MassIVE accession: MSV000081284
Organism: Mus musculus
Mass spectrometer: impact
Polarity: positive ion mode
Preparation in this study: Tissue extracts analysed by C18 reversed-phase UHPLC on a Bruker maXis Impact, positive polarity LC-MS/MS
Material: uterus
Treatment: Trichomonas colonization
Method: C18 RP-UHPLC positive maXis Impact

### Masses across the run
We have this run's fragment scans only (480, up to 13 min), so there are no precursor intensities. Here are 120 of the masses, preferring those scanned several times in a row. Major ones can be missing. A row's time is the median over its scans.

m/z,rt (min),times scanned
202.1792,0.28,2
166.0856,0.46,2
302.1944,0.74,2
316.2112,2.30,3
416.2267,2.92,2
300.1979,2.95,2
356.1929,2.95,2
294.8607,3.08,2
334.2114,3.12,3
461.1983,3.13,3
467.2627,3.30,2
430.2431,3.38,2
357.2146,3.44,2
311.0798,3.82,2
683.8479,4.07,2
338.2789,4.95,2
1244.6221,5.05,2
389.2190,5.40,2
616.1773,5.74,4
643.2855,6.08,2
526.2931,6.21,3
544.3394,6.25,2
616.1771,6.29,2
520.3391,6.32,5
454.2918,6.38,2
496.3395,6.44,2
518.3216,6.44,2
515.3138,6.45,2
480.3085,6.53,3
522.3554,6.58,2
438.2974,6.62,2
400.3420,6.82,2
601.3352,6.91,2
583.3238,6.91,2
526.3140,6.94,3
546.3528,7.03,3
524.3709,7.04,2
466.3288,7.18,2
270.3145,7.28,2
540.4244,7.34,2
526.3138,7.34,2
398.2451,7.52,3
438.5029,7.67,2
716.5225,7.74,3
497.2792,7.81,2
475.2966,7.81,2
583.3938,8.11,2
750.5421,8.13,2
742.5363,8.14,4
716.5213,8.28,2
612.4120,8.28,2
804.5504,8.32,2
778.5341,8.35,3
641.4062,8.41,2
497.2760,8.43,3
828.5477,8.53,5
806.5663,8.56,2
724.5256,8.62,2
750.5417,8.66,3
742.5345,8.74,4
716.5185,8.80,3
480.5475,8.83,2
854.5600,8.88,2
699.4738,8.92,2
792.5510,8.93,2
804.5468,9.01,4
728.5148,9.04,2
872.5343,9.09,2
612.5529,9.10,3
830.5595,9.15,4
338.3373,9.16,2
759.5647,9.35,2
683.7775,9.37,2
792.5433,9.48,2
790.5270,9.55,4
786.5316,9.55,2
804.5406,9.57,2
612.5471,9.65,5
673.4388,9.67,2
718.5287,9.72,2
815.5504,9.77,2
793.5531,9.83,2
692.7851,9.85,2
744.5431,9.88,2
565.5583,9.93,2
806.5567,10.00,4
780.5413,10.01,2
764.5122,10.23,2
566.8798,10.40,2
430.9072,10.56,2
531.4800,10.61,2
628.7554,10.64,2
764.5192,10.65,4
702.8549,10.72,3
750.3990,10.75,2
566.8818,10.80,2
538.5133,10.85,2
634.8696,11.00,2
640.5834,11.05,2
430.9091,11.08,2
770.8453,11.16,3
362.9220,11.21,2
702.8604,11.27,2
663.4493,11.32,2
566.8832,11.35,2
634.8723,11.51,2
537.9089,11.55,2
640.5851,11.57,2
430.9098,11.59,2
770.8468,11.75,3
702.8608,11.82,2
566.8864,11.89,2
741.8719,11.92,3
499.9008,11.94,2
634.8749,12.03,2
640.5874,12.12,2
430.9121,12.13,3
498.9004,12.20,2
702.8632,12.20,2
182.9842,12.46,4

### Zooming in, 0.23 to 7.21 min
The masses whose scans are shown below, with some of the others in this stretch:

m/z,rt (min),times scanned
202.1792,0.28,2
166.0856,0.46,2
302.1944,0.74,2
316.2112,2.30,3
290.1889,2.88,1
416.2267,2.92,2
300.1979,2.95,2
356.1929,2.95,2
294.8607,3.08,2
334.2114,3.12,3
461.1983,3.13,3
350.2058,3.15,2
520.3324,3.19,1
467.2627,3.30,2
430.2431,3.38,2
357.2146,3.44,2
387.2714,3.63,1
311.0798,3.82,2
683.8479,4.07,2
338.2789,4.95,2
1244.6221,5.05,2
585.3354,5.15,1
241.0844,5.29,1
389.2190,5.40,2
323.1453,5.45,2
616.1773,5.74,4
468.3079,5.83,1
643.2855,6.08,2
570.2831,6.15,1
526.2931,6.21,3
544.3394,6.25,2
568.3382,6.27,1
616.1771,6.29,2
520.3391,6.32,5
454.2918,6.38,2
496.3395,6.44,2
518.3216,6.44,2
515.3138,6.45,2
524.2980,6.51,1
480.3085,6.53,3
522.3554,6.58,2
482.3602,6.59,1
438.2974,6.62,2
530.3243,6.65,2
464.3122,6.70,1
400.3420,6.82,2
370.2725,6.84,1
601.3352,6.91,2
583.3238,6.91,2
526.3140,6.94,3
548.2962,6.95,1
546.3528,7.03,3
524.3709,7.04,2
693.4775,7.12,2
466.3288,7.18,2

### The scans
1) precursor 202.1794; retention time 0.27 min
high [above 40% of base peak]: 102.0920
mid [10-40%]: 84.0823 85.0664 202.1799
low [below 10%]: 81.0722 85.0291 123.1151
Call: [M+H]+, C11H23NO2, CC1(C)CC(O)CC(C)(C)N1CCO, 4-Hydroxy-1-(2-hydroxyethyl)-2,2,6,6-tetramethylpiperidine [level 2]

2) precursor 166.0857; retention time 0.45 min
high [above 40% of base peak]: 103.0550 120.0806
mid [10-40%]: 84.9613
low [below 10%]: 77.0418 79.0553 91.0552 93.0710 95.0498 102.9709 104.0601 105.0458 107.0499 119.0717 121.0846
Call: Peaks explained: 120.0806 C8H10N+, 103.0550 C8H7+, 91.0552 C7H7+. C9H11NO2, seen as [M+H]+. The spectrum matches Phenylalanine, NC(Cc1ccccc1)C(=O)O (MSI level 2). Compound class: Organic acids and derivatives > Carboxylic acids and derivatives.

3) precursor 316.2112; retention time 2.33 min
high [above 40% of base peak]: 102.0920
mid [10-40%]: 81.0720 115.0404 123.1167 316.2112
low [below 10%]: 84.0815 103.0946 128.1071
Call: Ion C16H30NO5+, likely [M+H]+ of C16H29NO5; structure open. Likely class: Fatty Acyls.
Candidates for C16H29NO5 [M+H]+, with the chance of each: COC(=O)CCC(=O)OCCN1C(C)(C)CC(O)CC1(C)C: 0.11; CC1(C)CC(OC(=O)CCCC(=O)O)CC(C)(C)N1CCO (in silico): 0.03; COC(=O)CCC(=O)OC1CC(C)(C)N(CCO)C(C)(C)C1 (in silico): 0.03; none of these: 0.83

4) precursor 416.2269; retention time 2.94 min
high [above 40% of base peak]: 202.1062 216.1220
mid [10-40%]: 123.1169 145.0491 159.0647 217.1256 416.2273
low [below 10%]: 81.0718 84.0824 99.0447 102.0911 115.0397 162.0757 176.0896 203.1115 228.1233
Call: Ion C20H34NO8+, likely [M+H]+ of C20H33NO8; structure open.

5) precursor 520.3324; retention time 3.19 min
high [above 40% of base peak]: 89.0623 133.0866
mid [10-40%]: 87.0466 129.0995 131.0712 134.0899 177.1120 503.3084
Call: Putatively undecaethylene glycol (C22H46O12, [M+NH4]+): OCCOCCOCCOCCOCCOCCOCCOCCOCCOCCOCCO Isomers are not excluded. Class: Organic oxygen compounds > Organooxygen compounds.

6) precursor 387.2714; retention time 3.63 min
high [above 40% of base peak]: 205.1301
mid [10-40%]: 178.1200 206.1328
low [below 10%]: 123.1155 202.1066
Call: Ion formula C20H36N4NaO2+; adduct and structure open.

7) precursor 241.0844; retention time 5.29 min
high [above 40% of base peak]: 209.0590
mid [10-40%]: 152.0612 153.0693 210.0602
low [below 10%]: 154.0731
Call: Fragment formulas: 209.0590 C14H9O2+, 153.0693 C12H9+. Putatively Methyl 2-benzoylbenzoate (C15H12O3, [M+H]+): COC(=O)c1ccccc1C(=O)c1ccccc1

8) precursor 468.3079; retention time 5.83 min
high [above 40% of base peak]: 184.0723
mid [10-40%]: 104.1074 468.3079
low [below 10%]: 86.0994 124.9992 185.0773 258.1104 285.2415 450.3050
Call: Assigned product ions: 285.2415 C17H33O3+, 124.9992 C2H6O4P+, 104.1074 C5H14NO+. Level 3: LPC 14:0 | C22H46NO7P | [M+H]+.

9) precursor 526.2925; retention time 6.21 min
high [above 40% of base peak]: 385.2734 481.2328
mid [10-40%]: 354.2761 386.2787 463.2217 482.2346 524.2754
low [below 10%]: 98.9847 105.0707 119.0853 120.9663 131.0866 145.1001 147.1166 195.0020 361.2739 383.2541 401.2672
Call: Fragment formulas: 481.2328 C25H38O7P+, 361.2739 C23H37O3+, 147.1166 C11H15+, 119.0853 C9H11+, 105.0707 C8H9+, 98.9847 H4O4P+. Level 3: LPE 22:6 | C27H44NO7P | [M+H]+.

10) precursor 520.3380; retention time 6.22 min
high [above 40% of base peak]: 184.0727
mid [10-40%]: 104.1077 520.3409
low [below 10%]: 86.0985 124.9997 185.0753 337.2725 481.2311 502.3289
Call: Assigned ions: 124.9997 C2H6O4P+, 104.1077 C5H14NO+. Lipid: LPC 18:2 (C26H50NO7P, [M+H]+). Double-bond position and branching are not determined.

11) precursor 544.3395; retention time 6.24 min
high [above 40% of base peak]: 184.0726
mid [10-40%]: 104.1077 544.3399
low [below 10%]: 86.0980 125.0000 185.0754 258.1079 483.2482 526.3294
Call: Lipid: LPC 20:4 (C28H50NO7P, [M+H]+).

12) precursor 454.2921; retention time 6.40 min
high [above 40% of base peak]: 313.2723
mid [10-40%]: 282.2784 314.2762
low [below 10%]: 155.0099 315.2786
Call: Assigned product ions: 313.2723 C19H37O3+, 282.2784 C18H36NO+, 155.0099 C3H8O5P+. Lipid: LPE 16:0 (C21H44NO7P, [M+H]+).

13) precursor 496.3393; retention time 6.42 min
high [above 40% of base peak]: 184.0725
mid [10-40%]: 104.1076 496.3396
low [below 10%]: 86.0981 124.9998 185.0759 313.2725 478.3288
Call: Fragments are those of a lysophosphatidylcholine. Mass fits LPC 16:0, C24H50NO7P, as [M+H]+.

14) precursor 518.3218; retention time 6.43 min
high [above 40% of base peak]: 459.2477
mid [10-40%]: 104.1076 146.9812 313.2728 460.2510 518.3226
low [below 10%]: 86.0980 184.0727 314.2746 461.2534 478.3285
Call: Comes out with scan 13, and together they fit one molecule, C24H50NO7P, as [M+H]+ there and [M+Na]+ here. The precursor loses C3H9N (trimethylamine) to 459.2477. Marker ions: 104.1076 choline. [M+Na]+ of C24H50NO7P. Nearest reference: LPC 16:0; the fit is partial. (lysophosphatidylcholine)

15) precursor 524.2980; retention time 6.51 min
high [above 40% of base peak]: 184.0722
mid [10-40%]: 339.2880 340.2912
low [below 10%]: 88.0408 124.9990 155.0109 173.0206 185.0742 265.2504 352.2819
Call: Ion formula C24H47NO9P+; adduct and structure open. Likely class: Glycerophospholipids.

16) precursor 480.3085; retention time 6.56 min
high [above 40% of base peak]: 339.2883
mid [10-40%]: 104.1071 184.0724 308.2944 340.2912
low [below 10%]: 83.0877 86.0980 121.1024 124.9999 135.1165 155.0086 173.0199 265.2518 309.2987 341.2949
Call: Ion formula C23H47NO7P+; adduct and structure open. Likely class: Glycerophospholipids.

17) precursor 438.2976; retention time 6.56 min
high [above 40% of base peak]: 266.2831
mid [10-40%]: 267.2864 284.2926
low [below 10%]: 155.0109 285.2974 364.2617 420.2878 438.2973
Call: C21H44NO6P, seen as [M+H]+: LPE O-16:1. The chain is known only by its carbons and double bonds. Belongs to ether lysophosphatidylethanolamine.

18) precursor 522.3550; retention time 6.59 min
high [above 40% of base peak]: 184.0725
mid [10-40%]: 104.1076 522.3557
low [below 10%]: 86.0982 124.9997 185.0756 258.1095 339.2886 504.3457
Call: LPC 18:1, C26H52NO7P, [M+H]+; lysophosphatidylcholine by its class-specific fragments. Double-bond position and branching are not determined.

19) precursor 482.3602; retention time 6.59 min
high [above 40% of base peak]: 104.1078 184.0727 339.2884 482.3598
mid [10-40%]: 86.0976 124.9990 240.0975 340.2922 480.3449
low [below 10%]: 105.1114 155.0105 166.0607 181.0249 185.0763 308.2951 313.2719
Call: Level 3: C24H52NO6P | [M+H]+ | LPC O-16:0 or isomer. The spectrum gives chain length, not branching or attachment site. Belongs to ether lysophosphatidylcholine.

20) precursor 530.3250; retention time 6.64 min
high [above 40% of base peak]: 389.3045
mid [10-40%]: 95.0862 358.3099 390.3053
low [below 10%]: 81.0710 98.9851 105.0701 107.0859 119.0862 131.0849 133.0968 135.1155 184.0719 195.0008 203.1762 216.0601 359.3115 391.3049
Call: Level 3: LPE 22:4 | C27H48NO7P | [M+H]+.

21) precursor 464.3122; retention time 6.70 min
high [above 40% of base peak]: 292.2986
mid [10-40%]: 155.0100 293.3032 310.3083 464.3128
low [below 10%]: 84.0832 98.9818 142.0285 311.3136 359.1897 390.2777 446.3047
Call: Losses: C3H6O2 (methyl acetate or propionic acid) to 390.2777. LPE O-18:2, C23H46NO6P, [M+H]+ (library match). The chain is known only by its carbons and double bonds. Compound class: ether lysophosphatidylethanolamine.

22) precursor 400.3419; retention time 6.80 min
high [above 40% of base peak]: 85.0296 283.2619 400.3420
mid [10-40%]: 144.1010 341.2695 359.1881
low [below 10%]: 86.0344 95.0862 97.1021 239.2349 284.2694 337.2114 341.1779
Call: CAR 16:0, C23H45NO4, [M+H]+; acylcarnitine by its class-specific fragments.

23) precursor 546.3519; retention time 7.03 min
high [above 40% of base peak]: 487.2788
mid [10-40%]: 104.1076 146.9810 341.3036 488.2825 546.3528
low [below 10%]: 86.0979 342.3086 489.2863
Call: Lipid LPC 18:0 (C26H54NO7P, [M+Na]+), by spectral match. Class: lysophosphatidylcholine.

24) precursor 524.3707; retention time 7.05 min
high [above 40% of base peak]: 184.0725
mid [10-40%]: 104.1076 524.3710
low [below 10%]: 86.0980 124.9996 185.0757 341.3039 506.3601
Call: Comes out with scan 23, and together they fit one molecule, C26H54NO7P, as [M+Na]+ there and [M+H]+ here. Level 3: LPC 18:0 | C26H54NO7P | [M+H]+. The spectrum gives chain length, not branching or attachment site.

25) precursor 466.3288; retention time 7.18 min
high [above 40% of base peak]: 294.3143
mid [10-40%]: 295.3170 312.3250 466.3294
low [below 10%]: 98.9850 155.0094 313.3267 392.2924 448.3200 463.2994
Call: Ion C23H49NO6P+, likely [M+H]+ of C23H48NO6P; structure open. Likely class: Glycerophospholipids.
Candidates for C23H48NO6P [M+H]+, with the chance of each: CCCCCCCCC=CCCCCCCCCNCCOP(=O)(O)OCC(O)CO (in silico): 0.09; none of these: 0.91

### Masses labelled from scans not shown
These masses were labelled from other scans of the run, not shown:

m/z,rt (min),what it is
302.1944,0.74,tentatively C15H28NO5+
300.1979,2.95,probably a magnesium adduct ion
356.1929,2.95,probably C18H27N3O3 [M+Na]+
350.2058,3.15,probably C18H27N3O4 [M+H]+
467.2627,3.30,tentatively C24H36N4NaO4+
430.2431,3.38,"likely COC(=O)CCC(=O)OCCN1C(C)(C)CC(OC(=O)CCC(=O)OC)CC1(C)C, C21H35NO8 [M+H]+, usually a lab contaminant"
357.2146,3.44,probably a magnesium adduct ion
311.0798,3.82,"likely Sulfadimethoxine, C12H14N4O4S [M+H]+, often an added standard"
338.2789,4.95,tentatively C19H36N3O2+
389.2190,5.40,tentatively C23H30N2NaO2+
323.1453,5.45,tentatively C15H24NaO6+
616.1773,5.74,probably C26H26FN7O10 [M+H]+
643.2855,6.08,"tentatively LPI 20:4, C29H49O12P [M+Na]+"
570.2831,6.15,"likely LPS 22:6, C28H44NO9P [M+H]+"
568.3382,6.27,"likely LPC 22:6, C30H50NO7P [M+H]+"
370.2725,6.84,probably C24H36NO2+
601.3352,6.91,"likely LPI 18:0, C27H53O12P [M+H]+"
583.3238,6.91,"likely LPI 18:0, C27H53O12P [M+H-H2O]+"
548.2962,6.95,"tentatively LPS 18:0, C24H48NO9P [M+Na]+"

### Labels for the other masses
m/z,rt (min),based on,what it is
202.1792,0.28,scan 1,"putatively 4-Hydroxy-1-(2-hydroxyethyl)-2,2,6,6-tetramethylpiperidine, C11H23NO2 [M+H]+, usually a lab contaminant"
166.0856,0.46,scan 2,"putatively Phenylalanine, C9H11NO2 [M+H]+"
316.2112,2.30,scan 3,probably C16H29NO5 [M+H]+
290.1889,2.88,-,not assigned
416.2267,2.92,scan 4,probably C20H33NO8 [M+H]+
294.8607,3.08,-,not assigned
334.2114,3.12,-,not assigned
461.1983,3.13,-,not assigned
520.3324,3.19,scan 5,"putatively undecaethylene glycol, C22H46O12 [M+NH4]+, usually a lab contaminant"
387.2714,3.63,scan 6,C20H36N4NaO2+
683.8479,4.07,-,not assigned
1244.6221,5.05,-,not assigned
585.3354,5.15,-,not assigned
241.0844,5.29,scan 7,"putatively Methyl 2-benzoylbenzoate, C15H12O3 [M+H]+, usually a lab contaminant"
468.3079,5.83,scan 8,"LPC 14:0, C22H46NO7P [M+H]+"
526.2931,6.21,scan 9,"LPE 22:6, C27H44NO7P [M+H]+"
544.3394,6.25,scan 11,"LPC 20:4, C28H50NO7P [M+H]+"
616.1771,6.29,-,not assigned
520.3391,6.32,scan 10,"LPC 18:2, C26H50NO7P [M+H]+"
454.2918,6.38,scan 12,"LPE 16:0, C21H44NO7P [M+H]+"
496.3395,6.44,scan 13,"LPC 16:0, C24H50NO7P [M+H]+"
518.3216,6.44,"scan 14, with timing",probably [M+Na]+ of the molecule that gives 496.3395 (LPC 16:0)
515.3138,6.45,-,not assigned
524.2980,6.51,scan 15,C24H47NO9P+
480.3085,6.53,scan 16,C23H47NO7P+
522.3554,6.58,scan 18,"LPC 18:1, C26H52NO7P [M+H]+"
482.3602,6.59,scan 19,"tentatively LPC O-16:0 or an isomer, C24H52NO6P [M+H]+"
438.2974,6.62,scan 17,"putatively LPE O-16:1, C21H44NO6P [M+H]+"
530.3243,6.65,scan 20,"LPE 22:4, C27H48NO7P [M+H]+"
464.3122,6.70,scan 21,"putatively LPE O-18:2, C23H46NO6P [M+H]+"
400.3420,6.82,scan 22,"CAR 16:0, C23H45NO4 [M+H]+"
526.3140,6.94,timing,probably [M+H]+ of the molecule that gives 548.2962 (tentatively LPS 18:0)
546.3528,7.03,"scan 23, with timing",probably [M+Na]+ of the molecule that gives 524.3709 (LPC 18:0)
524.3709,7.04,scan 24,"LPC 18:0, C26H54NO7P [M+H]+"
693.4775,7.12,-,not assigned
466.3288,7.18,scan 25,probably C23H48NO6P [M+H]+

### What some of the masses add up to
- At 6.44 min, 2 masses probably come from one molecule, LPC 16:0 (C24H50NO7P): 496.3395 [M+H]+ and 518.3216 [M+Na]+.
- At 6.95 min, 2 masses probably come from one molecule, tentatively LPS 18:0 (C24H48NO9P): 548.2962 [M+Na]+ and 526.3140 [M+H]+.
- At 7.04 min, 2 masses probably come from one molecule, LPC 18:0 (C26H54NO7P): 524.3709 [M+H]+ and 546.3528 [M+Na]+.